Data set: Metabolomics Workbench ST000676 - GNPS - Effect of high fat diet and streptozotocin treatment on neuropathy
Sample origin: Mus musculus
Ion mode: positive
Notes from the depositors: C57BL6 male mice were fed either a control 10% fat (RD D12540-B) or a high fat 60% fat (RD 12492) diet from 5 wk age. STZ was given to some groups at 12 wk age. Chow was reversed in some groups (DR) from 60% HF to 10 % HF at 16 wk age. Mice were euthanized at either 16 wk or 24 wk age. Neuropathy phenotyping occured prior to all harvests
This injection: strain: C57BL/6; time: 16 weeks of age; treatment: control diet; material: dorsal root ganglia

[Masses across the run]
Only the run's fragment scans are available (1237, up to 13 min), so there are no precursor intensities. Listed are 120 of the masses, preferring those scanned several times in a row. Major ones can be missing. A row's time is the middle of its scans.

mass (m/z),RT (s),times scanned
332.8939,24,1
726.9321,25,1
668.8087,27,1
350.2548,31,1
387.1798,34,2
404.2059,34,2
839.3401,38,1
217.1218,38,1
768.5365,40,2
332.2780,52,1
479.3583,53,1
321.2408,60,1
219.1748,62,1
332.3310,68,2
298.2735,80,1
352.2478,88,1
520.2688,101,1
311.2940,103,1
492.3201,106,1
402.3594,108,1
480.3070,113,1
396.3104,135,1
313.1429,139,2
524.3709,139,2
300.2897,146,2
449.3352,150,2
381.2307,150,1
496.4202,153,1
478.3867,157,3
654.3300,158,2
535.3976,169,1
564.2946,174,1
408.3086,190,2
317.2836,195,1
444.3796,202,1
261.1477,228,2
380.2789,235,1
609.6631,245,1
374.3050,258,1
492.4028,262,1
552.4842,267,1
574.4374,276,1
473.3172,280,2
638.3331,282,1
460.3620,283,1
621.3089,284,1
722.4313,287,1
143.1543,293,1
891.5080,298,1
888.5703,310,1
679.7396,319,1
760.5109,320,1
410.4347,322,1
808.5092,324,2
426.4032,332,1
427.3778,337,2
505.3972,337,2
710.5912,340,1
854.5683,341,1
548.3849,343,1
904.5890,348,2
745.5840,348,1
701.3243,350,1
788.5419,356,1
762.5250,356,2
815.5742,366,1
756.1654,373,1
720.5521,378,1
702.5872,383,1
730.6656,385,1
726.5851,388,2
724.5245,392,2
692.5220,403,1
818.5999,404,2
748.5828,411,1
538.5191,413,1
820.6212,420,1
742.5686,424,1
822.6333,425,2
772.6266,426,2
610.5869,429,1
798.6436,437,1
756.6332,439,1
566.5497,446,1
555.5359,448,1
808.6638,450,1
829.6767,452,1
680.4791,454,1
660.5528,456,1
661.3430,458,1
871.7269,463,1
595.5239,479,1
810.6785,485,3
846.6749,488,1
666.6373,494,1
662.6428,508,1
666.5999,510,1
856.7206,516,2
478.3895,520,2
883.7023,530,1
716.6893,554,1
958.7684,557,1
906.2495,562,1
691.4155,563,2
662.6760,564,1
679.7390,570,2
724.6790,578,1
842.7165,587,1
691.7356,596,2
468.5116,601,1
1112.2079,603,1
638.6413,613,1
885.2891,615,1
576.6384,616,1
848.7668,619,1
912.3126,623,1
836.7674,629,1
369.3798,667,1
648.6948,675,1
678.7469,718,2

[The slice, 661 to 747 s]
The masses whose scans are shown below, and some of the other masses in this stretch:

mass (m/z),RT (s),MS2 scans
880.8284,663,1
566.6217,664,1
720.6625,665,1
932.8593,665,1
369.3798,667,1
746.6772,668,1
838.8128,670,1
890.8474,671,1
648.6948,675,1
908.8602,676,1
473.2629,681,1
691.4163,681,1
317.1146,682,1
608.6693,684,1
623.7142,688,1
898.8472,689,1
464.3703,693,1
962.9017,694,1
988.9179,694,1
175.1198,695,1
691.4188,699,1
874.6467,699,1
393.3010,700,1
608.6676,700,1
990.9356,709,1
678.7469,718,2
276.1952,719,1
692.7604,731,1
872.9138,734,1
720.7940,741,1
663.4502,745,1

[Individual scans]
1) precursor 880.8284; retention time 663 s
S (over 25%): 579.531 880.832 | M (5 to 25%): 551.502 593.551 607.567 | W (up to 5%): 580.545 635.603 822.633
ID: Lipid: TG 52:0 (C55H106O6, [M+NH4]+).
Peaks: 551.502: C35H67O4+; 593.551: C38H73O4+; 607.567: C39H75O4+; 880.832: C55H110NO6+ precursor

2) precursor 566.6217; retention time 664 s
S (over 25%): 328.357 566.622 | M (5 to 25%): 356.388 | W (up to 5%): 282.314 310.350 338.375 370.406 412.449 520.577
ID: Composition C38H80NO+; not identified further. Estimated probability 0.98. Likely class: Organonitrogen compounds.
Peaks: 282.314: C19H40N+; 328.357: C21H46NO+; 356.388: C23H50NO+; 566.622: C38H80NO+ precursor
Structure candidates for C38H79NO [M+H]+, most likely first: N-ethyl-N-octadecyloctadecan-1-amine oxide, CCCCCCCCCCCCCCCCCC[N+]([O-])(CC)CCCCCCCCCCCCCCCCCC, p=0.07; N-ethoxy-N-octadecyloctadecan-1-amine, CCCCCCCCCCCCCCCCCCN(CCCCCCCCCCCCCCCCCC)OCC, p=0.05; not listed, p=0.88

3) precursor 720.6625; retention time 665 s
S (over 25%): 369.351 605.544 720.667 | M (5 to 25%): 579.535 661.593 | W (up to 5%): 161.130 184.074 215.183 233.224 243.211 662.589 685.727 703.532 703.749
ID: CE 22:3, C49H82O2, [M+NH4]+; cholesteryl ester by its class-specific fragments. Double-bond position and branching are not determined.
Peaks: 369.351: C27H45+; 579.535: C40H69NO+•; 661.593: C46H77O2+; 720.667: C49H86NO2+ precursor

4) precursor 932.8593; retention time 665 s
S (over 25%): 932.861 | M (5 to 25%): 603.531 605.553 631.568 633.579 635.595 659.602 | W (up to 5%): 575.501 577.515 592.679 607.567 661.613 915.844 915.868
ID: Composition C59H114NO6+; not identified further. Estimated probability 1.00. Likely class: Glycerolipids.
Peaks: 575.501: C37H67O4+; 592.679: C41H86N+; 605.553: C39H73O4+; 607.567: C39H75O4+; 631.568: C41H75O4+; 633.579: C41H77O4+; 635.595: C41H79O4+; 659.602: C43H79O4+; 661.613: C43H81O4+; 932.861: C59H114NO6+ precursor

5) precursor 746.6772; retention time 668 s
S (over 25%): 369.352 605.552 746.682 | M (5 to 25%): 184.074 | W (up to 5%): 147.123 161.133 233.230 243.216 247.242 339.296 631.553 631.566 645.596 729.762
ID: Composition C51H88NO2+; not identified further. Estimated probability 1.00. Likely class: Steroids and steroid derivatives.
Peaks: 369.352: C27H45+; 605.552: C42H71NO+•; 746.682: C51H88NO2+ precursor

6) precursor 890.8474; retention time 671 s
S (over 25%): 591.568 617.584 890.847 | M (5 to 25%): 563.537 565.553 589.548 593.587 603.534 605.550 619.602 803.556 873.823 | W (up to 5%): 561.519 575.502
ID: Level 4: C57H108O5 | [M+NH4]+.
Peaks: 563.537: C37H71O3+; 565.553: C37H73O3+; 591.568: C39H75O3+; 593.587: C39H77O3+; 605.550: C39H73O4+; 617.584: C41H77O3+; 619.602: C41H79O3+; 873.823: C57H109O5+; 890.847: C57H112NO5+ precursor

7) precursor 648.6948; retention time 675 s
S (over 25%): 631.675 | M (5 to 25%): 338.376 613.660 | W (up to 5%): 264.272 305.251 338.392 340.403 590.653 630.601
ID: Composition C44H90NO+; not identified further. Estimated probability 0.92.
Peaks: 338.376: C23H48N+; 631.675: C44H87O+

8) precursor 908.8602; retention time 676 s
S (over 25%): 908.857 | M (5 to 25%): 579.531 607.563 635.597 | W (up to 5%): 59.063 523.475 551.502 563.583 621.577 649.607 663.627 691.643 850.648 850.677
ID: Level 3: TG 54:0 | C57H110O6 | [M+NH4]+.
Peaks: 523.475: C33H63O4+; 551.502: C35H67O4+; 607.563: C39H75O4+; 635.597: C41H79O4+; 663.627: C43H83O4+; 908.857: C57H114NO6+ precursor

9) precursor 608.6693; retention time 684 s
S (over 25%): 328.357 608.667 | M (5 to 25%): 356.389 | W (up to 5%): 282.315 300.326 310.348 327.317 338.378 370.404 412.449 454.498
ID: Composition C41H86NO+; not identified further. Estimated probability 0.99. Likely class: Organonitrogen compounds.
Peaks: 328.357: C21H46NO+; 356.389: C23H50NO+; 370.404: C24H52NO+; 454.498: C30H64NO+; 608.667: C41H86NO+ precursor

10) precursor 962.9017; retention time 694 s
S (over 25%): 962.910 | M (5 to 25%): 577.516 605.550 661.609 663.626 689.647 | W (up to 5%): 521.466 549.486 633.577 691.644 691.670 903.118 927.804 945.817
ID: Ion formula probably C61H120NO6+.
Peaks: 549.486: C35H65O4+; 577.516: C37H69O4+; 605.550: C39H73O4+; 661.609: C43H81O4+; 663.626: C43H83O4+; 689.647: C45H85O4+; 962.910: C61H120NO6+ precursor

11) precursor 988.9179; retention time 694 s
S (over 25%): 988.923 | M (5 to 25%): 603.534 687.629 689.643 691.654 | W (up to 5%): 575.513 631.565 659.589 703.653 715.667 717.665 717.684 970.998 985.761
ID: Level 3: TG 60:2 | C63H118O6 | [M+NH4]+.
Peaks: 603.534: C39H71O4+; 631.565: C41H75O4+; 659.589: C42H77NO4+•; 687.629: C45H83O4+; 689.643: C45H85O4+; 988.923: C63H122NO6+ precursor

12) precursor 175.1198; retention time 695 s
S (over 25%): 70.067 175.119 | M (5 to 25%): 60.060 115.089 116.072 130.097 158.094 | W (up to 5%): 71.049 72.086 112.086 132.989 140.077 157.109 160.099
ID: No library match. No confident formula. Mass differences fit NH3 to 158.094. Low-mass fragments fit 130.097 C5H12N3O+.

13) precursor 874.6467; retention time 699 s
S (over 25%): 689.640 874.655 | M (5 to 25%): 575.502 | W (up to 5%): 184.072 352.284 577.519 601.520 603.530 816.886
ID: Level 3: PS 42:1 | C48H92NO10P | [M+H]+.
Peaks: 575.502: C37H67O4+; 874.655: C48H93NO10P+ precursor

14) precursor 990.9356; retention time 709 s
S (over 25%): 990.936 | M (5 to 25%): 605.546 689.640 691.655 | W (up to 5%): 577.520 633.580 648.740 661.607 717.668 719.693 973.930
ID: Lipid: TG 60:1 (C63H120O6, [M+NH4]+).
Peaks: 577.520: C37H69O4+; 633.580: C41H77O4+; 648.740: C45H94N+; 717.668: C46H87NO4+•; 990.936: C63H124NO6+ precursor

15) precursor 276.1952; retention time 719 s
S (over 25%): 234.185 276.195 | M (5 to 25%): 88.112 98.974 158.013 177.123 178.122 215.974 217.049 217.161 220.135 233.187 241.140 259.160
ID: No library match. Tentative formulas, best first: C17H26NO2+, score 0.44. Mass differences fit C2H2O to 234.185, C4H8 to 220.135. Low-mass fragments fit 88.112 C5H14N+.

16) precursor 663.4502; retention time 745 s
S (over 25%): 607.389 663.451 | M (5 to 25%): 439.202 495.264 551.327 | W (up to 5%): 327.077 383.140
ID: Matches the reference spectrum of Tris(2,4-di-tert-butylphenyl)phosphate. Formula C42H63O4P, ion [M+H]+, structure c1cc(C(C)(C)C)cc(C(C)(C)C)c1OP(=O)(Oc1ccc(C(C)(C)C)cc1C(C)(C)C)Oc1ccc(C(C)(C)C)cc1C(C)(C)C. Class: Organic acids and derivatives / Organic phosphoric acids and derivatives.
Peaks: 383.140: C22H24O4P+; 439.202: C26H32O4P+; 495.264: C30H40O4P+; 551.327: C34H48O4P+; 607.389: C38H56O4P+; 663.451: C42H64O4P+ precursor

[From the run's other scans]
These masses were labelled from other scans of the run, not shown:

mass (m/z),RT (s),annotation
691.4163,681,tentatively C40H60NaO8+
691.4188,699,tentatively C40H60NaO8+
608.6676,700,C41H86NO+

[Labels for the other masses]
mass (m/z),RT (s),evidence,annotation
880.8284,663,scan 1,"TG 52:0, C55H106O6 [M+NH4]+"
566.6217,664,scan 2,C38H80NO+
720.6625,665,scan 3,"CE 22:3, C49H82O2 [M+NH4]+"
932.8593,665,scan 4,C59H114NO6+
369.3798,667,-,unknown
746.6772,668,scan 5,C51H88NO2+
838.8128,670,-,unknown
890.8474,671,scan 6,probably C57H108O5 [M+NH4]+
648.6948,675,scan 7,C44H90NO+
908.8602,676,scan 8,"TG 54:0, C57H110O6 [M+NH4]+"
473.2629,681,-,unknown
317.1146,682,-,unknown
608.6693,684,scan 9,C41H86NO+
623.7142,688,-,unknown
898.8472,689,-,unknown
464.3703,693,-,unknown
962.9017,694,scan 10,tentatively C61H120NO6+
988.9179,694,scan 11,"TG 60:2, C63H118O6 [M+NH4]+"
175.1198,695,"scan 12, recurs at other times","unknown (perhaps background, or a peak's tail)"
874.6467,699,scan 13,"PS 42:1, C48H92NO10P [M+H]+"
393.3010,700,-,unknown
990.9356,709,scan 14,"TG 60:1, C63H120O6 [M+NH4]+"
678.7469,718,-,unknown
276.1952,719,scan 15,unknown
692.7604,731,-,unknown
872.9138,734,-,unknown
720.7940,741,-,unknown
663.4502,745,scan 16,"putatively Tris(2,4-di-tert-butylphenyl)phosphate, C42H63O4P [M+H]+, usually a lab contaminant"